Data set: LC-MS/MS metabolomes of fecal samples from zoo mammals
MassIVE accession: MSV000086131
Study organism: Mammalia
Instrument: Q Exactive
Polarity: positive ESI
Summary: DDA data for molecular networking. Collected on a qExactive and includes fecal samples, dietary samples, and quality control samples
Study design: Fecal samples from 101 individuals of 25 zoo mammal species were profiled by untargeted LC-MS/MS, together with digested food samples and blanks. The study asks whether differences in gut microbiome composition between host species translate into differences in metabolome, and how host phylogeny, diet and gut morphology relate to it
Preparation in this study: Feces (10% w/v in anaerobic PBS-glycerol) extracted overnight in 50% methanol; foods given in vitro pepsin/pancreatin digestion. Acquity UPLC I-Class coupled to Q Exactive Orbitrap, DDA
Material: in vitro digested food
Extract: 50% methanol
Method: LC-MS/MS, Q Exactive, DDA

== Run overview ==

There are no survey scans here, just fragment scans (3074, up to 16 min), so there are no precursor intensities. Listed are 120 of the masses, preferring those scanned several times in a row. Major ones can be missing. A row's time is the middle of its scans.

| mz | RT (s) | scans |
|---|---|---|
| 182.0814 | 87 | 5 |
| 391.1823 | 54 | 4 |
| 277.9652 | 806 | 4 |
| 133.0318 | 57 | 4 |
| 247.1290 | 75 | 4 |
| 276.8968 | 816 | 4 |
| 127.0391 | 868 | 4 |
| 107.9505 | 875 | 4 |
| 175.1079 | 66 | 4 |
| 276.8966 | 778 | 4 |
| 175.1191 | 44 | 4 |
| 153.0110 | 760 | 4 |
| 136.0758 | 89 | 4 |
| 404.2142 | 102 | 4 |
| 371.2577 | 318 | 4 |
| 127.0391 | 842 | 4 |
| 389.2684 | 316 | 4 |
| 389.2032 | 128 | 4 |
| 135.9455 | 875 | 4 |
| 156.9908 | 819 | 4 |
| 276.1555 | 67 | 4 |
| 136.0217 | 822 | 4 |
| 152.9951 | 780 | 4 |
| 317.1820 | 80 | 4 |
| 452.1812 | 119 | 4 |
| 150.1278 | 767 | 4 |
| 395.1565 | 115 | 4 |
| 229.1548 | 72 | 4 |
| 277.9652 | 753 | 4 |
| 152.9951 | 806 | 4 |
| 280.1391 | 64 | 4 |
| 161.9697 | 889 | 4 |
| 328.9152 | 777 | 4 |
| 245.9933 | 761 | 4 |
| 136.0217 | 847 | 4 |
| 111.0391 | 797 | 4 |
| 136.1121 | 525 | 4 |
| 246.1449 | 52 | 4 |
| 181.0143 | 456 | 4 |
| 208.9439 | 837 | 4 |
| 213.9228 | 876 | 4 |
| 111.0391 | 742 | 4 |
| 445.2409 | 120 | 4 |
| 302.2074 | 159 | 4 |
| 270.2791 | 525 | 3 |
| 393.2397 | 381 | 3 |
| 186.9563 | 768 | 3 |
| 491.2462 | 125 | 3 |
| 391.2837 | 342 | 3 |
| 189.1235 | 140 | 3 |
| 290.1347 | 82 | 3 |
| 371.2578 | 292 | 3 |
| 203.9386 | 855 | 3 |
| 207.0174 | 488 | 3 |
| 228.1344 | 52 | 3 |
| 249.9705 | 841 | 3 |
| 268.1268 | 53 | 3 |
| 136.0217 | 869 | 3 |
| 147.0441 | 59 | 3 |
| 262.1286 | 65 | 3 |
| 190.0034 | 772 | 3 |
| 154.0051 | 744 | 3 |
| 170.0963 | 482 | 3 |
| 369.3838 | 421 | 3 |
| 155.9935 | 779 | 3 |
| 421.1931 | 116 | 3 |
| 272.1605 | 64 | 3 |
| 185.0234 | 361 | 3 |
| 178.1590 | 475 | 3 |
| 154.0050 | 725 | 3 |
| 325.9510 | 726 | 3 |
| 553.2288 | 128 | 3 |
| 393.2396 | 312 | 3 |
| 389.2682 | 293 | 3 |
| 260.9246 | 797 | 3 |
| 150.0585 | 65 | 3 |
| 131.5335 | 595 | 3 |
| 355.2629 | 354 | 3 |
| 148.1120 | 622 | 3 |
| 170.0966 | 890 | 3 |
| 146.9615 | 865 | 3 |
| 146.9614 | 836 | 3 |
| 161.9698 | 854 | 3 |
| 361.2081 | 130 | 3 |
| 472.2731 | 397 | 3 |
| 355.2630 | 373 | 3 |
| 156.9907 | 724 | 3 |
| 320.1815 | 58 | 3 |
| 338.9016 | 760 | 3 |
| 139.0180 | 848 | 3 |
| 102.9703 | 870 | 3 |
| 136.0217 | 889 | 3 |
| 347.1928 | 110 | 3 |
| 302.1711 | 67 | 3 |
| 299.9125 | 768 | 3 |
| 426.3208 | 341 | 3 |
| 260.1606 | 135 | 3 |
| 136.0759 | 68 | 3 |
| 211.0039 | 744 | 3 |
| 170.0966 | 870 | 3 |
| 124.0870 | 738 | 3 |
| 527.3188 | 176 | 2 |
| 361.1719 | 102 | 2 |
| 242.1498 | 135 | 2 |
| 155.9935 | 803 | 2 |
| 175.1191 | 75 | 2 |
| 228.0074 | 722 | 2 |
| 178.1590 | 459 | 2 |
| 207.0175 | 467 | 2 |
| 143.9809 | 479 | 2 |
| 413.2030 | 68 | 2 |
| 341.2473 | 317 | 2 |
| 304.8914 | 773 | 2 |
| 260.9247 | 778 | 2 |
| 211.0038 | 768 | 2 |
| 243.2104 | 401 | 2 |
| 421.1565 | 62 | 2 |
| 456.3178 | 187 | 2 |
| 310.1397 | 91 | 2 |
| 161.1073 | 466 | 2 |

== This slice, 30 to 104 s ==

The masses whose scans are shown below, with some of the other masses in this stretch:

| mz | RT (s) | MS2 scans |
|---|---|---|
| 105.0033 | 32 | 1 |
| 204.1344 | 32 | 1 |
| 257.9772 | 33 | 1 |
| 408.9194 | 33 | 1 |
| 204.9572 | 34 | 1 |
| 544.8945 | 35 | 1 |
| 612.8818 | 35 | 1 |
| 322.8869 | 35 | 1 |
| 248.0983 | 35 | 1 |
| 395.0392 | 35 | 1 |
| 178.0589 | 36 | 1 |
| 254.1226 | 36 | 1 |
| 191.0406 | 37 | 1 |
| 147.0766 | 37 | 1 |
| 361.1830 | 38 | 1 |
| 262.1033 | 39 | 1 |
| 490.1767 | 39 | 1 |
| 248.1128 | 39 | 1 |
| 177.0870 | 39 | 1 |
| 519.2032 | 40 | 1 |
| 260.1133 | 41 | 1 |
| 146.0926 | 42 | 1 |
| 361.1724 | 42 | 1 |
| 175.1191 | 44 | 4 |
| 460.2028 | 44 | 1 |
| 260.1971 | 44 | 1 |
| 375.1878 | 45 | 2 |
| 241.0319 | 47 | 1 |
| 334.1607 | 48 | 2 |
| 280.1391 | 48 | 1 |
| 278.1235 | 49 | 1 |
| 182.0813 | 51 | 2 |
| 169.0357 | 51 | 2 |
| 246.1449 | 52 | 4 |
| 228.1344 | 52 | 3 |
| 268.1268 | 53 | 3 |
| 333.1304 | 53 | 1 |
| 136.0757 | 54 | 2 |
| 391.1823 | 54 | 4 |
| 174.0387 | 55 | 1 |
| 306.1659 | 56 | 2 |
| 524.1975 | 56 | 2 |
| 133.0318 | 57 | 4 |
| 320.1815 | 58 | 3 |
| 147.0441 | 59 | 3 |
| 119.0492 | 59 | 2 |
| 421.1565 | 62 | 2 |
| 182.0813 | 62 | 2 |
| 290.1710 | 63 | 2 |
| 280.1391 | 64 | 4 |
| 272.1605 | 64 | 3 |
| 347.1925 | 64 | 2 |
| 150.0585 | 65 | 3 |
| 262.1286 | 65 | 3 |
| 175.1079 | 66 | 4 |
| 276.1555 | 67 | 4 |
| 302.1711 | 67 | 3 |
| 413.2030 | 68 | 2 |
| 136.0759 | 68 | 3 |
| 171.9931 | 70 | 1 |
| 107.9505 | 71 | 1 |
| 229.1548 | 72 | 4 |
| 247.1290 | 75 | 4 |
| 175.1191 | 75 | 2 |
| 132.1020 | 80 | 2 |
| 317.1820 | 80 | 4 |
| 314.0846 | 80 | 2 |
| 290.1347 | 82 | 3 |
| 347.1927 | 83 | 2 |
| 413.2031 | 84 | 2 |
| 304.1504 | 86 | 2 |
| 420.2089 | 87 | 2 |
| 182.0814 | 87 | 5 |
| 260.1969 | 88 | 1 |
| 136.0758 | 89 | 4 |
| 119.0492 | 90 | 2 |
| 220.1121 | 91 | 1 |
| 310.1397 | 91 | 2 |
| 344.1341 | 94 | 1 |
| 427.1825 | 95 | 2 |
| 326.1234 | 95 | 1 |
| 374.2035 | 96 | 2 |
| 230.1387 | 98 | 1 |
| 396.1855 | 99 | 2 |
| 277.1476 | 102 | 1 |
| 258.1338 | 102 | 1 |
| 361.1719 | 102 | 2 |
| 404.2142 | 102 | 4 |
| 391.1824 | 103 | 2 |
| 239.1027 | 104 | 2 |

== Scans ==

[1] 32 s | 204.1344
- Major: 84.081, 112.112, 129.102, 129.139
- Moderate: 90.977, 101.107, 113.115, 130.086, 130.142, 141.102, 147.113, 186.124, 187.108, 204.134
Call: [M+H]+ of C8H17N3O3; probably GK dipeptide, NCCCCC(NC(=O)CN)C(=O)O or a near isomer. Confidence 0.75. Class: Carboxylic acids and derivatives.
Assigned peaks: 204.134 = C8H18N3O3+ precursor; 187.108 = C8H15N2O3+ loss of NH3; 186.124 = C8H16N3O2+ loss of H2O; 147.113 = C6H15N2O2+ loss of C2H3NO; 141.102 = C7H13N2O+ loss of CH5NO2; 130.086 = C6H12NO2+ loss of C2H6N2O; 129.139 = C7H17N2+ loss of CHNO3; 129.102 = C6H13N2O+ loss of C2H5NO2; 112.112 = C7H14N+ loss of CH4N2O3; 101.107 = C5H13N2+ loss of C3H5NO3; 84.081 = C5H10N+ loss of C3H8N2O3

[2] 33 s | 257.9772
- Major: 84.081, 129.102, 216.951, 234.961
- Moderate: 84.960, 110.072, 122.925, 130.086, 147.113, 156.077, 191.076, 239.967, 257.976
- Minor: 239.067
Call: Reads as inorganic or metal-containing ion. A better scan would help confirm this. Confidence 0.78.

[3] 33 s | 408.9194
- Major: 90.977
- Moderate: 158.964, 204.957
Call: Reads as inorganic or metal-containing ion. Confidence 0.80.

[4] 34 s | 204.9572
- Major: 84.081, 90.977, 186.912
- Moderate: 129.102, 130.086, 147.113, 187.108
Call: Unassigned.

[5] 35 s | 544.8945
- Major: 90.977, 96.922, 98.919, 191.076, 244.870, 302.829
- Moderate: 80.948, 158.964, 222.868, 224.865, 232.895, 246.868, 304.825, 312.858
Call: Reads as inorganic or metal-containing ion. Confidence 0.80.

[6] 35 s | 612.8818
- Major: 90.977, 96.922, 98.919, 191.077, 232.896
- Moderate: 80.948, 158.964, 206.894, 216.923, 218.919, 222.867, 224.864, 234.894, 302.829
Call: Reads as inorganic or metal-containing ion. Confidence 0.80.

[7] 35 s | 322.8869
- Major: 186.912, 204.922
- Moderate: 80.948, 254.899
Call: Reads as inorganic or metal-containing ion. Confidence 0.80.

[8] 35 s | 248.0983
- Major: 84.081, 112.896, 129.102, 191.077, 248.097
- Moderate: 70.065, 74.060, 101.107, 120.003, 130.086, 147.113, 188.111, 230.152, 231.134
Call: Elutes with scan 1, and the two masses fit one molecule, C8H17N3O3, as [M+H]+ there and [M+2Na-H]+ here. Without that clue: No confident match or formula.

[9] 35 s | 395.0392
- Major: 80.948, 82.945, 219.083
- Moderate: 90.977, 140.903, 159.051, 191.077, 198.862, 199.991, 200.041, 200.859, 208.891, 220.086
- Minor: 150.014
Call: Reads as inorganic or metal-containing ion. Confidence 0.80.

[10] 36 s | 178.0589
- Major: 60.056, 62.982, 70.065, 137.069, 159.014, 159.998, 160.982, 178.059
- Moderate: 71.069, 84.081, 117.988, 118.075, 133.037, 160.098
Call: Best ion formula, uncertain: C6H9N3NaO2+.

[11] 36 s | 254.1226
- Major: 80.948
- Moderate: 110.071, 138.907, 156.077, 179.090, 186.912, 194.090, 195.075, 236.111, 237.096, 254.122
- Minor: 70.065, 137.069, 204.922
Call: Best ion formula, uncertain: C8H17N5NaO3+. This ion alone may not settle the call. Some main peaks are unassigned, so the spectrum may be mixed.

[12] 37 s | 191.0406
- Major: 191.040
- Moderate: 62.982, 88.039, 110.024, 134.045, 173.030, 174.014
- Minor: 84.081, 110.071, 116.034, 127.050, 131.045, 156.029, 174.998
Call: Mass differences fit NH3 to 174.014, H2O to 173.030. Small ions: 127.050 C5H7N2O2+, 116.034 C4H6NO3+.

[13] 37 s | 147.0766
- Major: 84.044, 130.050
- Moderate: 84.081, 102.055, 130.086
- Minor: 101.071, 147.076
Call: Glutamine, C5H10N2O3, [M+H]+, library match (level 2). SMILES NC(CCC(=N)O)C(=O)O.
Assigned peaks: 147.076 = C5H11N2O3+ precursor; 130.050 = C5H8NO3+ loss of NH3; 102.055 = C4H8NO2+ loss of CH3NO; 101.071 = C4H9N2O+ loss of CH2O2; 84.044 = C4H6NO+ loss of CH5NO2

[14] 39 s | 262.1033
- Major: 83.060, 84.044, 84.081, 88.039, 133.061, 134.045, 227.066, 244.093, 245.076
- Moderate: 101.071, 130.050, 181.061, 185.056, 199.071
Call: [M+H]+ of C9H15N3O6; a weak lead is Gln-Asp, NC(=O)CCC(N)C(=O)NC(CC(=O)O)C(=O)O or something close to it. Confidence 0.51.
Assigned peaks: 245.076 = C9H13N2O6+ loss of NH3; 244.093 = C9H14N3O5+ loss of H2O; 227.066 = C9H11N2O5+ loss of H2O + NH3; 199.071 = C8H11N2O4+ loss of CH5NO2; 185.056 = C7H9N2O4+ loss of C2H7NO2; 181.061 = C8H9N2O3+; 134.045 = C4H8NO4+ loss of C5H8N2O2; 133.061 = C4H9N2O3+ loss of C5H7NO3; 130.050 = C5H8NO3+ loss of C4H8N2O3; 101.071 = C4H9N2O+ loss of C5H7NO5; 88.039 = C3H6NO2+ loss of C6H10N2O4; 84.081 = C5H10N+ loss of C4H6N2O6; 84.044 = C4H6NO+ loss of C5H10N2O5; 83.060 = C4H7N2+ loss of C5H9NO6

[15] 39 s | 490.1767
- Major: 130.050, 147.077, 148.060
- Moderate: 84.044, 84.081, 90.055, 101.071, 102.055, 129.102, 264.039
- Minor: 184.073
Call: Small ions: 148.060 C5H10NO4+, 147.077 C5H11N2O3+, 130.050 C5H8NO3+, 129.102 C6H13N2O+, 102.055 C4H8NO2+, 101.071 C4H9N2O+, 90.055 C3H8NO2+, 84.081 C5H10N+, 84.044 C4H6NO+. Ranked ion formulas (unconfirmed): C25H29N3NaO4S+, score 0.09.

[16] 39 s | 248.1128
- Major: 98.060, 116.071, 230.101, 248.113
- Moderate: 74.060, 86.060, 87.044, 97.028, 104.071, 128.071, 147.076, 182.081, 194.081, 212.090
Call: Composition C10H18NO6+; not identified further. Confidence 1.00.
Assigned peaks: 248.113 = C10H18NO6+ precursor; 194.081 = C10H12NO3+ loss of 3 H2O; 182.081 = C9H12NO3+; 128.071 = C6H10NO2+ loss of C4H8O4; 116.071 = C5H10NO2+ loss of C5H8O4; 104.071 = C4H10NO2+ loss of C6H8O4; 98.060 = C5H8NO+ loss of C5H10O5; 97.028 = C5H5O2+ loss of C5H13NO4; 87.044 = C4H7O2+ loss of C6H11NO4; 86.060 = C4H8NO+ loss of C6H10O5; 74.060 = C3H8NO+ loss of C7H10O5

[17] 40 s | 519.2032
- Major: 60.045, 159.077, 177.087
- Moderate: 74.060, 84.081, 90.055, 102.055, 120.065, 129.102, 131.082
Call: Small ions: 159.077 C6H11N2O3+, 131.082 C5H11N2O2+, 129.102 C6H13N2O+, 120.065 C4H10NO3+, 102.055 C4H8NO2+, 90.055 C3H8NO2+, 84.081 C5H10N+, 74.060 C3H8NO+, 60.045 C2H6NO+. Often a marker: 84.081 (lysine or pipecolate immonium); isomers are possible. Ranked ion formulas (unconfirmed): C18H35N2O15+, score 0.41.

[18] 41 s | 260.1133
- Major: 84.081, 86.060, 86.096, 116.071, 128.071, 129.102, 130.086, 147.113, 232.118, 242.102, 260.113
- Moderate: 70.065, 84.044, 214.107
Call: C11H18NO6+; most likely C11H17NO6 as [M+H]+. No structure assigned. A better scan would help confirm this. Confidence 0.76.
Assigned peaks: 260.113 = C11H18NO6+ precursor; 242.102 = C11H16NO5+ loss of H2O; 232.118 = C10H18NO5+ loss of CO; 214.107 = C10H16NO4+ loss of CH2O2; 130.086 = C6H12NO2+ loss of C5H6O4; 128.071 = C6H10NO2+ loss of C5H8O4; 116.071 = C5H10NO2+ loss of C6H8O4; 86.096 = C5H12N+ loss of C6H6O6; 86.060 = C4H8NO+ loss of C7H10O5; 84.081 = C5H10N+ loss of C6H8O6; 84.044 = C4H6NO+ loss of C7H12O5; 70.065 = C4H8N+ loss of C7H10O6

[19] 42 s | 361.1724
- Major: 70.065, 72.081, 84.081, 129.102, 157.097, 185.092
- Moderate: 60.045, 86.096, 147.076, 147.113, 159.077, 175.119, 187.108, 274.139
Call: C14H25N4O7+; most likely C14H24N4O7 as [M+H]+. No structure assigned. Confidence 0.88.
Assigned peaks: 274.139 = C11H20N3O5+ loss of C3H5NO2; 187.108 = C8H15N2O3+ loss of C6H10N2O4; 185.092 = C8H13N2O3+ loss of C6H12N2O4; 175.119 = C6H15N4O2+ loss of C8H10O5; 159.077 = C6H11N2O3+; 157.097 = C7H13N2O2+; 147.113 = C6H15N2O2+; 147.076 = C5H11N2O3+; 129.102 = C6H13N2O+; 86.096 = C5H12N+; 84.081 = C5H10N+; 72.081 = C4H10N+; 70.065 = C4H8N+; 60.045 = C2H6NO+

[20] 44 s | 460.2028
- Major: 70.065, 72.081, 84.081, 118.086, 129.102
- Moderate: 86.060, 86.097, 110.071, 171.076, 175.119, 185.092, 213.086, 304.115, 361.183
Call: Small ions: 171.076 C7H11N2O3+, 129.102 C6H13N2O+, 118.086 C5H12NO2+, 110.071 C5H8N3+, 86.097 C5H12N+, 86.060 C4H8NO+, 84.081 C5H10N+, 72.081 C4H10N+, 70.065 C4H8N+. Often a marker: 86.097 (leucine or isoleucine immonium), 84.081 (lysine or pipecolate immonium), 70.065 (proline immonium); isomers are possible.

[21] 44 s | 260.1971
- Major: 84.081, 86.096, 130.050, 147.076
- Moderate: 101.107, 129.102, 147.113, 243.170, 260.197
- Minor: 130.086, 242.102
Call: C12H26N3O3+; most likely C12H25N3O3 as [M+H]+. No structure assigned. Confidence 1.00. Class: Carboxylic acids and derivatives.
Possible structures for C12H25N3O3 [M+H]+ (probability): Lysyl-Isoleucine, CCC(C)C(NC(=O)C(N)CCCCN)C(=O)O (9%); isoleucyl-lysine, CCC(C)C(N)C(=O)NC(CCCCN)C(=O)O (5%); H-Lys-Leu-OH, CC(C)CC(NC(=O)C(N)CCCCN)C(=O)O (5%); 6-amino-2-(2-aminohexanoylamino)hexanoic acid, CCCCC(N)C(=O)NC(CCCCN)C(=O)O (3%); something else (78%)
Assigned peaks: 260.197 = C12H26N3O3+ precursor; 243.170 = C12H23N2O3+ loss of NH3; 147.113 = C6H15N2O2+ loss of C6H11NO; 147.076 = C5H11N2O3+ loss of C7H15N; 130.086 = C6H12NO2+ loss of C6H14N2O; 130.050 = C5H8NO3+ loss of C7H18N2; 129.102 = C6H13N2O+ loss of C6H13NO2; 101.107 = C5H13N2+ loss of C7H13NO3; 86.096 = C5H12N+ loss of C7H14N2O3; 84.081 = C5H10N+ loss of C7H16N2O3

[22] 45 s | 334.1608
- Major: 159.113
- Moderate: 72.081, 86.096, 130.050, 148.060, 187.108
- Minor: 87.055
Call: [M+H]+ of C13H23N3O7; a weak lead is Ser-Val-Glu, CC(C)C(NC(=O)C(N)CO)C(=O)NC(CCC(=O)O)C(=O)O or something close to it. Confidence 0.55.
Assigned peaks: 187.108 = C8H15N2O3+ loss of C5H9NO4; 159.113 = C7H15N2O2+ loss of C6H9NO5; 148.060 = C5H10NO4+ loss of C8H14N2O3; 130.050 = C5H8NO3+; 87.055 = C3H7N2O+; 86.096 = C5H12N+; 72.081 = C4H10N+

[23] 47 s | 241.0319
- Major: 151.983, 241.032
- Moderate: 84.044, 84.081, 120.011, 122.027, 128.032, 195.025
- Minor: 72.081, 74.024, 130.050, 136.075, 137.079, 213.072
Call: Likely Cystine, NC(CSSCC(N)C(=O)O)C(=O)O (C6H12N2O4S2, [M+H]+). Confidence 0.71.
Possible structures for C6H12N2O4S2 [M+H]+ (probability): Cystine, NC(CSSCC(N)C(=O)O)C(=O)O (71%); NC(CSSCC(N)C(=O)O)OC=O (4%); something else (25%)
Assigned peaks: 241.032 = C6H13N2O4S2+ precursor; 195.025 = C5H11N2O2S2+ loss of CH2O2; 151.983 = C3H6NO2S2+ loss of C3H7NO2; 130.050 = C5H8NO3+ loss of CH5NOS2; 122.027 = C3H8NO2S+ loss of C3H5NO2S; 120.011 = C3H6NO2S+ loss of C3H7NO2S; 84.081 = C5H10N+ loss of CH3NO4S2; 84.044 = C4H6NO+ loss of C2H7NO3S2; 74.024 = C2H4NO2+ loss of C4H9NO2S2; 72.081 = C4H10N+ loss of C2H3NO4S2

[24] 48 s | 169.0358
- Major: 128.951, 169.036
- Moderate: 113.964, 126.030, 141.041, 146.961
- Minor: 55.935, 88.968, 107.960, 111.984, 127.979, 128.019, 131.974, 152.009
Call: Likely Uric acid, O=c1[nH]c(=O)c2[nH]c(O)nc2[nH]1 (C5H4N4O3, [M+H]+).

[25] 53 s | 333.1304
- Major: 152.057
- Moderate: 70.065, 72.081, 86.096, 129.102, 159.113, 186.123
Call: Small ions: 159.113 C7H15N2O2+, 129.102 C6H13N2O+, 86.096 C5H12N+, 72.081 C4H10N+, 70.065 C4H8N+. Often a marker: 86.096 (leucine or isoleucine immonium); isomers are possible. Ranked ion formulas (unconfirmed): C14H17N6O4+, score 0.46.

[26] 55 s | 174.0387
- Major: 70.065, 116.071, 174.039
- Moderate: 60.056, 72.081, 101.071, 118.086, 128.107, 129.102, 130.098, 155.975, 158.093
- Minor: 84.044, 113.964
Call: Composition C5H5N5NaO+; not identified further. This ion alone may not settle the call. Some main peaks are unassigned, so the spectrum may be mixed.

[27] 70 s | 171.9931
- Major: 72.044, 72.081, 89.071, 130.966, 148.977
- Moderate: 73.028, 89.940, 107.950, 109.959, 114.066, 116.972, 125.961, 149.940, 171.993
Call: Reads as inorganic or metal-containing ion. Confidence 0.80.

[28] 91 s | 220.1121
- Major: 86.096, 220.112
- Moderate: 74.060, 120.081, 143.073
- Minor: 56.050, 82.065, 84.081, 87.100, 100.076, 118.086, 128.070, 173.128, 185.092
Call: Composition C16H14N+; not identified further.

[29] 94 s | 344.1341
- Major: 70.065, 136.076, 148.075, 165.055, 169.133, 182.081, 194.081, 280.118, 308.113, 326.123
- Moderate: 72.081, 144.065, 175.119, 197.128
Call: [M+H]+ of C15H21NO8; probably N-Fructosyl tyrosine, O=C(O)C(Cc1ccc(O)cc1)NCC1(O)OC(CO)C(O)C1O or a near isomer. Confidence 0.85.
Possible structures for C15H21NO8 [M+H]+ (probability): N-Fructosyl tyrosine, O=C(O)C(Cc1ccc(O)cc1)NCC1(O)OC(CO)C(O)C1O (26%); N-(1-deoxy-fructopyranos-1-yl)-tyrosine betaine, O=C(O)C(Cc1ccc(O)cc1)NCC1(O)OCC(O)C(O)C1O (15%); O=C(O)C(Cc1ccc(O)cc1)NCC(=O)C(O)C(O)C(O)CO (3%); something else (56%)
Assigned peaks: 326.123 = C15H20NO7+ loss of H2O; 308.113 = C15H18NO6+ loss of 2 H2O; 280.118 = C14H18NO5+ loss of CH2O2 + H2O; 194.081 = C10H12NO3+ loss of C5H10O5; 182.081 = C9H12NO3+ loss of C6H10O5; 165.055 = C9H9O3+ loss of C6H13NO5; 148.075 = C9H10NO+ loss of C6H12O7; 144.065 = C6H10NO3+; 136.076 = C8H10NO+; 72.081 = C4H10N+; 70.065 = C4H8N+

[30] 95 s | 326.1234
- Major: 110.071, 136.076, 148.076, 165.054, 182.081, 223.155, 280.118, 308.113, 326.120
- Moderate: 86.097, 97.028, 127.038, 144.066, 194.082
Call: Elutes with scan 29, and together they fit one molecule, C15H21NO8, as [M+H]+ there and [M+H-H2O]+ here. That would make the ion C15H20NO7+.
Assigned peaks: 326.120 = C15H20NO7+ precursor; 308.113 = C15H18NO6+ loss of H2O; 280.118 = C14H18NO5+ loss of CH2O2; 194.082 = C10H12NO3+ loss of C5H8O4; 182.081 = C9H12NO3+ loss of C6H8O4; 165.054 = C9H9O3+ loss of C6H11NO4; 148.076 = C9H10NO+ loss of C6H10O6; 144.066 = C6H10NO3+ loss of C9H10O4; 136.076 = C8H10NO+ loss of C7H10O6; 127.038 = C6H7O3+ loss of C9H13NO4; 97.028 = C5H5O2+; 86.097 = C5H12N+

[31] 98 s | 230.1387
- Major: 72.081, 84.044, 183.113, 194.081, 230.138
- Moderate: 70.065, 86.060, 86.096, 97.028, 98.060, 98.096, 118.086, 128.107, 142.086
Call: Composition C11H20NO4+; not identified further. Confidence 0.97.
Assigned peaks: 230.138 = C11H20NO4+ precursor; 142.086 = C7H12NO2+ loss of C4H8O2; 128.107 = C7H14NO+ loss of C4H6O3; 118.086 = C5H12NO2+ loss of C6H8O2; 98.096 = C6H12N+ loss of C5H8O4; 98.060 = C5H8NO+ loss of C6H12O3; 97.028 = C5H5O2+ loss of C6H15NO2; 86.096 = C5H12N+ loss of C6H8O4; 86.060 = C4H8NO+ loss of C7H12O3; 84.044 = C4H6NO+ loss of C7H14O3; 72.081 = C4H10N+ loss of C7H10O4; 70.065 = C4H8N+ loss of C7H12O4

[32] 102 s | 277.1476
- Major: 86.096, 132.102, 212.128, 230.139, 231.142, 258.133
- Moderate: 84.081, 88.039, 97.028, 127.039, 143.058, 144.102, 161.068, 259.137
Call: Small ions: 86.096 C5H12N+, 84.081 C5H10N+. Often a marker: 86.096 (leucine or isoleucine immonium), 84.081 (lysine or pipecolate immonium); isomers are possible.

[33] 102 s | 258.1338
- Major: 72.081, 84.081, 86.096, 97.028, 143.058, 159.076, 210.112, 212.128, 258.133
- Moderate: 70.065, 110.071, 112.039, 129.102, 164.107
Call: Composition C12H20NO5+; not identified further. Confidence 0.99. Class: Carboxylic acids and derivatives.
Assigned peaks: 258.133 = C12H20NO5+ precursor; 212.128 = C11H18NO3+ loss of CH2O2; 210.112 = C11H16NO3+ loss of CH4O2; 164.107 = C10H14NO+ loss of C2H6O4; 112.039 = C5H6NO2+ loss of C7H14O3; 97.028 = C5H5O2+ loss of C7H15NO3; 86.096 = C5H12N+ loss of C7H8O5; 84.081 = C5H10N+ loss of C7H10O5; 72.081 = C4H10N+ loss of C8H10O5; 70.065 = C4H8N+ loss of C8H12O5

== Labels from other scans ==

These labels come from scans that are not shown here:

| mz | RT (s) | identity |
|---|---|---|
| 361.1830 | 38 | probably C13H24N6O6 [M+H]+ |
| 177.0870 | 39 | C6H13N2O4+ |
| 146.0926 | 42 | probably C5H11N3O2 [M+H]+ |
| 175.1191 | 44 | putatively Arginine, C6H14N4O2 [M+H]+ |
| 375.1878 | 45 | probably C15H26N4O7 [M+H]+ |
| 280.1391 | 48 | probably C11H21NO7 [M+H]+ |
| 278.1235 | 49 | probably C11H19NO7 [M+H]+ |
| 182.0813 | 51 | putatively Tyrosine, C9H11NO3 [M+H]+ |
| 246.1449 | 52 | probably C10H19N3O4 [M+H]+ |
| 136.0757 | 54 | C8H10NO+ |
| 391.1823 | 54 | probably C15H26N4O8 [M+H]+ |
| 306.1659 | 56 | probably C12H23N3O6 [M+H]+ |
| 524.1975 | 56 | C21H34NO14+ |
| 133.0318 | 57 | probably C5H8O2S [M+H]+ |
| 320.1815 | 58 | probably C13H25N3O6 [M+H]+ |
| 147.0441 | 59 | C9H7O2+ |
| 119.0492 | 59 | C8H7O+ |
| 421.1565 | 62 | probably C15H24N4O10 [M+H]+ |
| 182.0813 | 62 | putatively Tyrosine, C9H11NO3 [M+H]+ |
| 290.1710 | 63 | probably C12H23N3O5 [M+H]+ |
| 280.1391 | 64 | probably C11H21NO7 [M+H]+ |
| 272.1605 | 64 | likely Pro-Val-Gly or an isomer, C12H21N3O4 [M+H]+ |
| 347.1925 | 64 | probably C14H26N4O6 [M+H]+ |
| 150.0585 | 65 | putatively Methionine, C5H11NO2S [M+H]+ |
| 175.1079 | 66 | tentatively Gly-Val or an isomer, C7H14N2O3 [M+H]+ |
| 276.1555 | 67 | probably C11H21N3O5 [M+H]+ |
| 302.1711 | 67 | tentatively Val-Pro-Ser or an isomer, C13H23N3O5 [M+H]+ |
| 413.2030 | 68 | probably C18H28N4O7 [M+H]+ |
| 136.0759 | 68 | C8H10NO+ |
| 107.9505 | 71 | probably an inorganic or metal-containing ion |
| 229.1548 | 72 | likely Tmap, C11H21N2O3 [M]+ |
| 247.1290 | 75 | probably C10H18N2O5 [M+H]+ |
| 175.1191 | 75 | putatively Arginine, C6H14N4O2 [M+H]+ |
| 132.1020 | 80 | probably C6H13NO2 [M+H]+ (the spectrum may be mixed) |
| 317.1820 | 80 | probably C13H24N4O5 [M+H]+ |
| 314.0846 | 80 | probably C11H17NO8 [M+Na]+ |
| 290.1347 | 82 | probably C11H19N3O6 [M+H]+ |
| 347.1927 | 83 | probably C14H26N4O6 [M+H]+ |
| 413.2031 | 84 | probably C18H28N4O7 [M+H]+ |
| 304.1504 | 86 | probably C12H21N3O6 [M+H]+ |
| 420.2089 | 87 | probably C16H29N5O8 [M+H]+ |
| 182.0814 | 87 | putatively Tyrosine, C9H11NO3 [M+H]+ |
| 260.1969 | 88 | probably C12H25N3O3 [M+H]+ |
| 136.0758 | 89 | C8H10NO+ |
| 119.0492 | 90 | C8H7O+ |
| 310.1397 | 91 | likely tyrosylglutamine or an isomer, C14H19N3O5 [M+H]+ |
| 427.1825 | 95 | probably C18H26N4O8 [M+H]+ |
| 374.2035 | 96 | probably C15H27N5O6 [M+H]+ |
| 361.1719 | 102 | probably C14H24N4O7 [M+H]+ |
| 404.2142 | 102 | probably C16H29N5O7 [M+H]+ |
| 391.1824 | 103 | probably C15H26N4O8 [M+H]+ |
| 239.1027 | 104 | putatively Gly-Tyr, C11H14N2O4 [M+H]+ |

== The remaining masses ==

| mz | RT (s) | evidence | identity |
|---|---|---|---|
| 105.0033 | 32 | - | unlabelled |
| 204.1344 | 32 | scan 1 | likely GK dipeptide or an isomer, C8H17N3O3 [M+H]+ |
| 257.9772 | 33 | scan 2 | probably an inorganic or metal-containing ion |
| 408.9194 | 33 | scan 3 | probably an inorganic or metal-containing ion |
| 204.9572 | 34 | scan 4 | unlabelled |
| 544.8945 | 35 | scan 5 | probably an inorganic or metal-containing ion |
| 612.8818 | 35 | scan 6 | probably an inorganic or metal-containing ion |
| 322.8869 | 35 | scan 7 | probably an inorganic or metal-containing ion |
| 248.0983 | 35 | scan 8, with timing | probably [M+2Na-H]+ of the molecule that gives 204.1344 (likely GK dipeptide or an isomer) |
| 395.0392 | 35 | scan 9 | probably an inorganic or metal-containing ion |
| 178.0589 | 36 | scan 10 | tentatively C6H9N3NaO2+ |
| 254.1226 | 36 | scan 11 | tentatively C8H17N5NaO3+ (the spectrum may be mixed) |
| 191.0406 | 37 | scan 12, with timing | probably [M+2Na-H]+ of the molecule that gives 147.0766 (putatively Glutamine) |
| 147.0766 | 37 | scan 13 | putatively Glutamine, C5H10N2O3 [M+H]+ |
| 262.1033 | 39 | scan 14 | tentatively Gln-Asp or an isomer, C9H15N3O6 [M+H]+ |
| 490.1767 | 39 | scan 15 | unlabelled |
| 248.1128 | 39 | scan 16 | C10H18NO6+ |
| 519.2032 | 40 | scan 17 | unlabelled |
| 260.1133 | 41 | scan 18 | probably C11H17NO6 [M+H]+ |
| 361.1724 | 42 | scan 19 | probably C14H24N4O7 [M+H]+ |
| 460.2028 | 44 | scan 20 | unlabelled |
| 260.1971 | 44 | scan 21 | probably C12H25N3O3 [M+H]+ |
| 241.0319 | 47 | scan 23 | likely Cystine, C6H12N2O4S2 [M+H]+ |
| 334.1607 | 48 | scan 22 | tentatively Ser-Val-Glu or an isomer, C13H23N3O7 [M+H]+ |
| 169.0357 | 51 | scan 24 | likely Uric acid, C5H4N4O3 [M+H]+ |
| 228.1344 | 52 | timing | probably [M+H-H2O]+ of the molecule that gives 246.1449 (C10H19N3O4) |
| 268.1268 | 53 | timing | probably [M+Na]+ of the molecule that gives 246.1449 (C10H19N3O4) |
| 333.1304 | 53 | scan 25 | unlabelled |
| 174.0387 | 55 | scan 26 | probably C5H5N5NaO+ (the spectrum may be mixed) |
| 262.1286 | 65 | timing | probably [M+H-H2O]+ of the molecule that gives 280.1391 (C11H21NO7) |
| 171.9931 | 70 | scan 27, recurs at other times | probably an inorganic or metal-containing ion (perhaps background, or a peak's tail) |
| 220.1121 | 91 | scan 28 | probably C16H14N+ |
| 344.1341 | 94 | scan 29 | likely N-Fructosyl tyrosine or an isomer, C15H21NO8 [M+H]+ |
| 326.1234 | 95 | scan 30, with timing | probably [M+H-H2O]+ of the molecule that gives 344.1341 (likely N-Fructosyl tyrosine or an isomer) |
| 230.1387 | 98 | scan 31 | C11H20NO4+ |
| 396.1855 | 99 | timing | probably [M+Na]+ of the molecule that gives 374.2035 (C15H27N5O6) |
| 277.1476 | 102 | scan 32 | unlabelled |
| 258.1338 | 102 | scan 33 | C12H20NO5+ |

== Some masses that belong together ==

- At 32 s, 2 masses probably come from one molecule, likely GK dipeptide or an isomer (C8H17N3O3): 204.1344 [M+H]+ and 248.0983 [M+2Na-H]+.
- At 37 s, 2 masses probably come from one molecule, putatively Glutamine (C5H10N2O3): 147.0766 [M+H]+ and 191.0406 [M+2Na-H]+.
- At 52 s, 3 masses probably come from one molecule, C10H19N3O4: 246.1449 [M+H]+, 268.1268 [M+Na]+ and 228.1344 [M+H-H2O]+.
- At 64 s, 2 masses probably come from one molecule, C11H21NO7: 280.1391 [M+H]+ and 262.1286 [M+H-H2O]+.
- At 94 s, 2 masses probably come from one molecule, likely N-Fructosyl tyrosine or an isomer (C15H21NO8): 344.1341 [M+H]+ and 326.1234 [M+H-H2O]+.
- At 96 s, 2 masses probably come from one molecule, C15H27N5O6: 374.2035 [M+H]+ and 396.1855 [M+Na]+.